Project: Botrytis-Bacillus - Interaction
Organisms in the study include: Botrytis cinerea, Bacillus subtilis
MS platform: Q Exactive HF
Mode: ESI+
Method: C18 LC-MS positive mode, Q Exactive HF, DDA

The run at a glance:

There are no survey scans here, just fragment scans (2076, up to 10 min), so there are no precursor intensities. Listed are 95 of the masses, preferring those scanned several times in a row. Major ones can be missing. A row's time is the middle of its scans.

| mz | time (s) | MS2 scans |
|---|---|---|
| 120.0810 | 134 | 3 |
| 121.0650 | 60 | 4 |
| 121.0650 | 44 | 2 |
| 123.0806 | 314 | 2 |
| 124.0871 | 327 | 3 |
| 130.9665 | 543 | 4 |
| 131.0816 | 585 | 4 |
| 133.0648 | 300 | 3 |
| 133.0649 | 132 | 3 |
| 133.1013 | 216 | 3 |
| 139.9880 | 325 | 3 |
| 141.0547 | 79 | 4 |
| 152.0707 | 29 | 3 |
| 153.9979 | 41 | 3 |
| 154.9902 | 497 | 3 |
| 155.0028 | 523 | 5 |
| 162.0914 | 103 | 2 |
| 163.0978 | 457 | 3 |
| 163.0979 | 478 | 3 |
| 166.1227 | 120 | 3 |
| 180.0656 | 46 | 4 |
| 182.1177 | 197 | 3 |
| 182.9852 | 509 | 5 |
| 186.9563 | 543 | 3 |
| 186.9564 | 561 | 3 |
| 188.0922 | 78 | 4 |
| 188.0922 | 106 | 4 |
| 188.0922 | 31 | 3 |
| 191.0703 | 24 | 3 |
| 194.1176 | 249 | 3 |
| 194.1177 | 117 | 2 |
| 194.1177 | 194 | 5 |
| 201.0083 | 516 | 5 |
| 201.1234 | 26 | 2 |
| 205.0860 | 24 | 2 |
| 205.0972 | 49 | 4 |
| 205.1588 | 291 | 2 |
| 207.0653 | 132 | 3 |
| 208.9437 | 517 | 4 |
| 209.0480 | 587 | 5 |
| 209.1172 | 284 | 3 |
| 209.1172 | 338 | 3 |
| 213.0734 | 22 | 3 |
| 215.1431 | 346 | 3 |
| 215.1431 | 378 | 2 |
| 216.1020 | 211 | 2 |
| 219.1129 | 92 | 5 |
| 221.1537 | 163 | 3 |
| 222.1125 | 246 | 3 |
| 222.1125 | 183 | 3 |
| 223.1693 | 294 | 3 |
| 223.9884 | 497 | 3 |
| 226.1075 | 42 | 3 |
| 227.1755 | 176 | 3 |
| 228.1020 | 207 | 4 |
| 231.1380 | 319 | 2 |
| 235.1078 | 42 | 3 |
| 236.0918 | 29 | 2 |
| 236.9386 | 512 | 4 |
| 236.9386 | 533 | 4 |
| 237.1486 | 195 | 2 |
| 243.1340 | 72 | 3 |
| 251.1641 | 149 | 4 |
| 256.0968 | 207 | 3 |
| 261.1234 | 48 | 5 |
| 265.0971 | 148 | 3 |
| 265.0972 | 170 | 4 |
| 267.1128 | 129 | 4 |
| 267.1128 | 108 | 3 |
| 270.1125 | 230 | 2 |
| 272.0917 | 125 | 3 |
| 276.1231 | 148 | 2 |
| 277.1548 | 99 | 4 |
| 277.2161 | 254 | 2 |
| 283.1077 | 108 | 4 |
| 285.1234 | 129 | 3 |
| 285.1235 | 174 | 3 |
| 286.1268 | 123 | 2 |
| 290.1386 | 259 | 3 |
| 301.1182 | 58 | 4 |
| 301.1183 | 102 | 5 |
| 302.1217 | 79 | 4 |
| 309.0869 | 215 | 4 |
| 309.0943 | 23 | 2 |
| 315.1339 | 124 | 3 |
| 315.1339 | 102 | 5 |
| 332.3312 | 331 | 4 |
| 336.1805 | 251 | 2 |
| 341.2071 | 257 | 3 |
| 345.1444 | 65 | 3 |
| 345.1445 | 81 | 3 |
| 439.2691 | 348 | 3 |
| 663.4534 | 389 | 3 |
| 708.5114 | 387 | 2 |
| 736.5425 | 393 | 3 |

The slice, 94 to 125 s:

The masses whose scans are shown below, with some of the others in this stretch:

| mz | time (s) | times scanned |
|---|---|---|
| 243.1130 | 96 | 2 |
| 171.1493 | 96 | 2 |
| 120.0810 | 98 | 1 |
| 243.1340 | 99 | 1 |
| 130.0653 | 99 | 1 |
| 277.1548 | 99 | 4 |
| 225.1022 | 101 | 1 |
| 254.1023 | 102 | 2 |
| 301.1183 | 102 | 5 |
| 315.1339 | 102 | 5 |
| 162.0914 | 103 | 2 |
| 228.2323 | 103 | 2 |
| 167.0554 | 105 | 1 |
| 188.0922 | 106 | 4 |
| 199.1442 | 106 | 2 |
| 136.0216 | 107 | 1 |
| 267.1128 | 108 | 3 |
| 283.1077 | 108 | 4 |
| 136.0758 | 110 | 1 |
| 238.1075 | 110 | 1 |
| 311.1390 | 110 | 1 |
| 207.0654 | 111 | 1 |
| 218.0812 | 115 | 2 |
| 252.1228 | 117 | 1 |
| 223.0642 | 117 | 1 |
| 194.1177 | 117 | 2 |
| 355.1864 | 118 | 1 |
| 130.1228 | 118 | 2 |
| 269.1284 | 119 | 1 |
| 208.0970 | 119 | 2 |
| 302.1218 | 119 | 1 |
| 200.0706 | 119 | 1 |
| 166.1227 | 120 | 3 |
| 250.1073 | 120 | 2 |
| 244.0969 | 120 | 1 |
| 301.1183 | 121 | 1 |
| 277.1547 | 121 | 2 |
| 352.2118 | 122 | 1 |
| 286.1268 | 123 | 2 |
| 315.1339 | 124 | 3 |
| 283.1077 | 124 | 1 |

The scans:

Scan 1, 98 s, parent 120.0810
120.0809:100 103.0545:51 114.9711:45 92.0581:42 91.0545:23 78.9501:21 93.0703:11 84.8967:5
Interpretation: The ion is C8H10N+.

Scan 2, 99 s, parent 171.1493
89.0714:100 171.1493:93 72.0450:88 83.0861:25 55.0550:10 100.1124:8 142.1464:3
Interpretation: Likely formula C9H18N2O ([M+H]+, ion C9H19N2O+).
Assigned peaks:
171.1493 precursor
100.1124 C6H14N+
89.0714 C3H9N2O+
83.0861 C6H11+
72.0450 C3H6NO+
55.0550 C4H7+
Possible structures for C9H18N2O [M+H]+ (probability):
0.28 3-Cyclohexyl-1,1-dimethylurea, CN(C)C(=O)NC1CCCCC1
0.72 something else

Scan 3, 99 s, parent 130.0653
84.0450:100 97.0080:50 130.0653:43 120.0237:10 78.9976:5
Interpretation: Best ion formula, uncertain: C9H8N+. Some main peaks are unassigned, so the spectrum may be mixed.

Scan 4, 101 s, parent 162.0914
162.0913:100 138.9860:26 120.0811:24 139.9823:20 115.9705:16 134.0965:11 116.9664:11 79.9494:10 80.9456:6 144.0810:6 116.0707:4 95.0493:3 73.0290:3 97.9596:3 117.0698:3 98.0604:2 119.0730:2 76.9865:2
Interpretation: Best ion formula, uncertain: C10H12NO+.

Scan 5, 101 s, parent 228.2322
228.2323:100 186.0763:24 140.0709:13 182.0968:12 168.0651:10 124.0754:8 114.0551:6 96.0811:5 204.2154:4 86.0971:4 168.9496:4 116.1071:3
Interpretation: The ion is C14H30NO+. This scan alone may not settle the call.

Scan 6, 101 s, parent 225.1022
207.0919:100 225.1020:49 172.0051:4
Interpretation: The ion is C14H13N2O+.
Assigned peaks:
225.1020 precursor
207.0919 C14H11N2+

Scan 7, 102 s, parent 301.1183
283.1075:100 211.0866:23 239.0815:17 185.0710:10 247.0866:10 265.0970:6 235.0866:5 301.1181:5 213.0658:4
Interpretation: Tentatively 3,4,5-trihydroxy-1-(9H-pyrido[3,4-b]indol-1-yl)pentan-1-one, O=C(CC(O)C(O)CO)c1nccc2c1[nH]c1ccccc12 (C16H16N2O4, [M+H]+).
Assigned peaks:
301.1181 precursor
283.1075 C16H15N2O3+
265.0970 C16H13N2O2+
247.0866 C16H11N2O+
239.0815 C14H11N2O2+
235.0866 C15H11N2O+
213.0658 C12H9N2O2+
211.0866 C13H11N2O+
185.0710 C11H9N2O+
Possible structures for C16H16N2O4 [M+H]+ (probability):
0.64 3,4,5-trihydroxy-1-(9H-pyrido[3,4-b]indol-1-yl)pentan-1-one, O=C(CC(O)C(O)CO)c1nccc2c1[nH]c1ccccc12
0.03 3,4,5-trihydroxy-2-(9H-pyrido[3,4-b]indol-1-yl)pentanal, O=CC(c1nccc2c1[nH]c1ccccc12)C(O)C(O)CO
0.33 something else

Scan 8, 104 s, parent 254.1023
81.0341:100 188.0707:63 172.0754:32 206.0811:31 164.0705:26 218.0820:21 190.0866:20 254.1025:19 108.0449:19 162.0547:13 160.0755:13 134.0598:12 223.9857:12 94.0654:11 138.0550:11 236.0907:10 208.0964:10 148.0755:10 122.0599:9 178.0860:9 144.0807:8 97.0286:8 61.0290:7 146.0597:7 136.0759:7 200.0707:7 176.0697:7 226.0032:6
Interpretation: Likely formula C12H15NO5 ([M+H]+, ion C12H16NO5+).
Assigned peaks:
254.1025 precursor
218.0820 C12H12NO3+
208.0964 C11H14NO3+
206.0811 C11H12NO3+
200.0707 C12H10NO2+
190.0866 C11H12NO2+
188.0707 C11H10NO2+
178.0860 C10H12NO2+
172.0754 C11H10NO+
164.0705 C9H10NO2+
162.0547 C9H8NO2+
160.0755 C10H10NO+
148.0755 C9H10NO+
146.0597 C9H8NO+
144.0807 C10H10N+
138.0550 C7H8NO2+
136.0759 C8H10NO+
134.0598 C8H8NO+
122.0599 C7H8NO+
108.0449 C6H6NO+
97.0286 C5H5O2+
94.0654 C6H8N+
81.0341 C5H5O+
61.0290 C2H5O2+
Possible structures for C12H15NO5 [M+H]+ (probability):
0.27 O=Cc1ccc2n1CC1(CC(O)C(CO)O1)OC2
0.15 O=Cc1ccc2n1CC1(CC(O)C(O)CO1)OC2
0.05 O=Cc1ccc2n1CC1(CC2)OC(O)C(CO)O1
0.53 something else

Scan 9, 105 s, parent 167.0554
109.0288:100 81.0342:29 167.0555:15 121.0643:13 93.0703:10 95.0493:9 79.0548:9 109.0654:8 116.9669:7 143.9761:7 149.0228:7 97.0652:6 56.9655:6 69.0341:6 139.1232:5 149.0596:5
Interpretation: Fragments with one fitting formula: 97.0652 C6H9O+.

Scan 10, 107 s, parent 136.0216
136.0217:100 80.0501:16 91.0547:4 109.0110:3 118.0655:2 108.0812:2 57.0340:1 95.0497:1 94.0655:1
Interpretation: The ion is C7H6NS+.

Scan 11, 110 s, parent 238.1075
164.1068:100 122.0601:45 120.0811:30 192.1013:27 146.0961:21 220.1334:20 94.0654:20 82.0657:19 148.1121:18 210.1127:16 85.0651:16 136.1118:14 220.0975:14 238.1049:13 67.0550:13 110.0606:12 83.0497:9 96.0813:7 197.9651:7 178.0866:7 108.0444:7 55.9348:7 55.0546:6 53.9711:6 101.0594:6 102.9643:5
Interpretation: Likely formula C12H15NO4 ([M+H]+, ion C12H16NO4+).
Assigned peaks:
220.0975 C12H14NO3+
210.1127 C11H16NO3+
178.0866 C10H12NO2+
164.1068 C10H14NO+
148.1121 C10H14N+
146.0961 C10H12N+
136.1118 C9H14N+
122.0601 C7H8NO+
120.0811 C8H10N+
110.0606 C6H8NO+
108.0444 C6H6NO+
101.0594 C5H9O2+
96.0813 C6H10N+
94.0654 C6H8N+
85.0651 C5H9O+
83.0497 C5H7O+
82.0657 C5H8N+
67.0550 C5H7+
55.0546 C4H7+

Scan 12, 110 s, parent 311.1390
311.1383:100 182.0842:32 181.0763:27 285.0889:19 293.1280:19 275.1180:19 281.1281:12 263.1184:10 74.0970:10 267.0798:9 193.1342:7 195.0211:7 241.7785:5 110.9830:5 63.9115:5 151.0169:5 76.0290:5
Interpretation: The ion is C18H19N2O3+.
Assigned peaks:
311.1383 precursor
281.1281 C17H17N2O2+
275.1180 C18H15N2O+
263.1184 C17H15N2O+
182.0842 C12H10N2+•
181.0763 C12H9N2+
74.0970 C4H12N+

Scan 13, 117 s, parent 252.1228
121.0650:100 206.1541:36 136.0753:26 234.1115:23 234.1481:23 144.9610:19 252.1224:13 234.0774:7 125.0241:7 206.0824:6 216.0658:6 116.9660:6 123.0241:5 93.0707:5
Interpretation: Best ion formula, uncertain: C13H18NO4+. Another ion of the same compound would help confirm this.
Assigned peaks:
252.1224 precursor
206.0824 C11H12NO3+
136.0753 C8H10NO+
125.0241 C6H5O3+
121.0650 C8H9O+
93.0707 C7H9+

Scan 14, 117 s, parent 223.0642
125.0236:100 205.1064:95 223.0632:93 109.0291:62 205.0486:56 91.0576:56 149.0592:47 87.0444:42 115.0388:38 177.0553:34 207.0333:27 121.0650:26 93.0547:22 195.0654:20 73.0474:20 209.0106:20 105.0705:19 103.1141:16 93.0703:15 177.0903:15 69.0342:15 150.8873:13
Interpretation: Likely metal adduct ion. This scan alone may not settle the call.

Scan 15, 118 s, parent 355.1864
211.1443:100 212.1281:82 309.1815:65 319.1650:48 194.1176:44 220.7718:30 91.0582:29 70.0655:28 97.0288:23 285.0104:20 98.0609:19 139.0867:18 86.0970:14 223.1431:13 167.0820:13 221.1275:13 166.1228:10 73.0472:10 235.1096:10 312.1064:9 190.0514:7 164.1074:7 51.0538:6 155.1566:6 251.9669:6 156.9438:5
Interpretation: Likely formula C17H26N2O6 ([M+H]+, ion C17H27N2O6+).
Assigned peaks:
319.1650 C17H23N2O4+
309.1815 C16H25N2O4+
212.1281 C11H18NO3+
211.1443 C11H19N2O2+
194.1176 C11H16NO2+
167.0820 C8H11N2O2+
166.1228 C10H16NO+
164.1074 C10H14NO+
139.0867 C7H11N2O+
98.0609 C5H8NO+
97.0288 C5H5O2+
86.0970 C5H12N+
70.0655 C4H8N+
Possible structures for C17H26N2O6 [M+H]+ (probability):
0.48 CC(C)CC1C(=O)N2CCCC2C2(O)OC(C(=O)O)(C(C)C)C(=O)N12
0.52 something else

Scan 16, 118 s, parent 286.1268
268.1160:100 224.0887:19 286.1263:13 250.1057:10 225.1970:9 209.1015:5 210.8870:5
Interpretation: The ion is C16H17N2O3+. The selected precursor is its M+1 isotope peak.

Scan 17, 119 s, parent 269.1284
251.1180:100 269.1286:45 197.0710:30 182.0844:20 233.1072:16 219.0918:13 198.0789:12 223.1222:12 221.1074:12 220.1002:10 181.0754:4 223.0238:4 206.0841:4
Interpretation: [M+H]+ of C16H16N2O2; a weak lead is 5-(9H-pyrido[3,4-b]indol-1-yl)pent-2-ene-1,5-diol, OCC=CCC(O)c1nccc2c1[nH]c1ccccc12 or something close to it.
Assigned peaks:
269.1286 precursor
251.1180 C16H15N2O+
233.1072 C16H13N2+
221.1074 C15H13N2+
220.1002 C15H12N2+•
219.0918 C15H11N2+
198.0789 C12H10N2O+•
197.0710 C12H9N2O+
182.0844 C12H10N2+•
181.0754 C12H9N2+
Possible structures for C16H16N2O2 [M+H]+ (probability):
0.34 5-(9H-pyrido[3,4-b]indol-1-yl)pent-2-ene-1,5-diol, OCC=CCC(O)c1nccc2c1[nH]c1ccccc12
0.05 C=C(CO)CC(O)c1nccc2c1[nH]c1ccccc12 (in silico)
0.04 [(2R,5S)-5-(9H-pyrido[3,4-b]indol-1-yl)oxolan-2-yl]methanol, OCC1CCC(c2nccc3c2[nH]c2ccccc23)O1
0.57 something else

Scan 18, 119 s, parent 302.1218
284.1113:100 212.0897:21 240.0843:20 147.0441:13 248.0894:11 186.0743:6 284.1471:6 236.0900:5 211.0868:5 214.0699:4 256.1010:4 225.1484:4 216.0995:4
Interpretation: The ion is C16H17N2O4+. The selected precursor is its M+1 isotope peak.

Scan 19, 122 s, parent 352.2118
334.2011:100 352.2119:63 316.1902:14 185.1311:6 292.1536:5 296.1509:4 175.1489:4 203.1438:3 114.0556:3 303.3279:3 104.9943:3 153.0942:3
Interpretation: The ion is C19H30NO5+.
Assigned peaks:
352.2119 precursor
334.2011 C19H28NO4+
Possible structures for C19H29NO5 [M+H]+ (probability):
0.14 dipivefrin, CNCC(O)c1ccc(OC(=O)C(C)(C)C)c(OC(=O)C(C)(C)C)c1
0.86 something else

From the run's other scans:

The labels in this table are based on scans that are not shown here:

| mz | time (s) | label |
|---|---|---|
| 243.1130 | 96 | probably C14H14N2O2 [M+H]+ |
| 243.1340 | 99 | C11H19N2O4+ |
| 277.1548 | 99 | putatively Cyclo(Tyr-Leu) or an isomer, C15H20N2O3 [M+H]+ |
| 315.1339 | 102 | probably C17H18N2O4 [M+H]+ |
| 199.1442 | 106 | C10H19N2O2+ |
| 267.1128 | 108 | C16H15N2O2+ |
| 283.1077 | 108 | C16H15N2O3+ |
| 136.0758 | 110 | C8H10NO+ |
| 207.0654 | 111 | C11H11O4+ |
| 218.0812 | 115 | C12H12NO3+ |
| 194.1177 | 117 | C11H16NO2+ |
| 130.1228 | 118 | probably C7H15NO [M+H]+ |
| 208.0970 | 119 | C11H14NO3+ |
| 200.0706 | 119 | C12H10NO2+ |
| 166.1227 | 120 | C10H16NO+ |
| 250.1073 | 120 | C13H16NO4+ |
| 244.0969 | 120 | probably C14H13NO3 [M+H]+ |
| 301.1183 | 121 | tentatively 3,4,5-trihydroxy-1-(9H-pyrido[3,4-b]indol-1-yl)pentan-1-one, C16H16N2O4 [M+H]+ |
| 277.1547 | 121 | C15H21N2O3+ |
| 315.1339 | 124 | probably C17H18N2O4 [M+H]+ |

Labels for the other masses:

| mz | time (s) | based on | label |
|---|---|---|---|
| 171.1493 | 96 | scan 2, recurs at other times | probably C9H18N2O [M+H]+ (perhaps background, or a peak's tail) |
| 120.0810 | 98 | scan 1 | probably C8H10N+ |
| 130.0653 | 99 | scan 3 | tentatively C9H8N+ (the spectrum may be mixed) |
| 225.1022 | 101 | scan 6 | C14H13N2O+ |
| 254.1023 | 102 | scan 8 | probably C12H15NO5 [M+H]+ |
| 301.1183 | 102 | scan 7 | tentatively 3,4,5-trihydroxy-1-(9H-pyrido[3,4-b]indol-1-yl)pentan-1-one, C16H16N2O4 [M+H]+ |
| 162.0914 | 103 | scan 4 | tentatively C10H12NO+ |
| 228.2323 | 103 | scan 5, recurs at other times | probably C14H30NO+ (perhaps background, or a peak's tail) |
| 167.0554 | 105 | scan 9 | not assigned |
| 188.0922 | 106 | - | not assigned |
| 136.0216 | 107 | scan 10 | probably C7H6NS+ |
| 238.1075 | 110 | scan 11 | probably C12H15NO4 [M+H]+ |
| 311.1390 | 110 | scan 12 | C18H19N2O3+ |
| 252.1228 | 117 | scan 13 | tentatively C13H18NO4+ |
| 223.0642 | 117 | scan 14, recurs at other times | probably a metal adduct ion (perhaps background, or a peak's tail) |
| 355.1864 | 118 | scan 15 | probably C17H26N2O6 [M+H]+ |
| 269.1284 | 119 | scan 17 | tentatively 5-(9H-pyrido[3,4-b]indol-1-yl)pent-2-ene-1,5-diol or an isomer, C16H16N2O2 [M+H]+ |
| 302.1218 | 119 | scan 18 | perhaps an isotope peak of C16H17N2O4+ |
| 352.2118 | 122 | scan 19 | C19H30NO5+ |
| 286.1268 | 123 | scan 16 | perhaps an isotope peak of C16H17N2O3+ |
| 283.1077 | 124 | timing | probably [M+H-H2O]+ of the molecule that gives 301.1183 (C16H16N2O4) |

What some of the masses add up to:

- At 121 s, 2 masses probably come from one molecule, tentatively 3,4,5-trihydroxy-1-(9H-pyrido[3,4-b]indol-1-yl)pentan-1-one (C16H16N2O4): 301.1183 [M+H]+ and 283.1077 [M+H-H2O]+.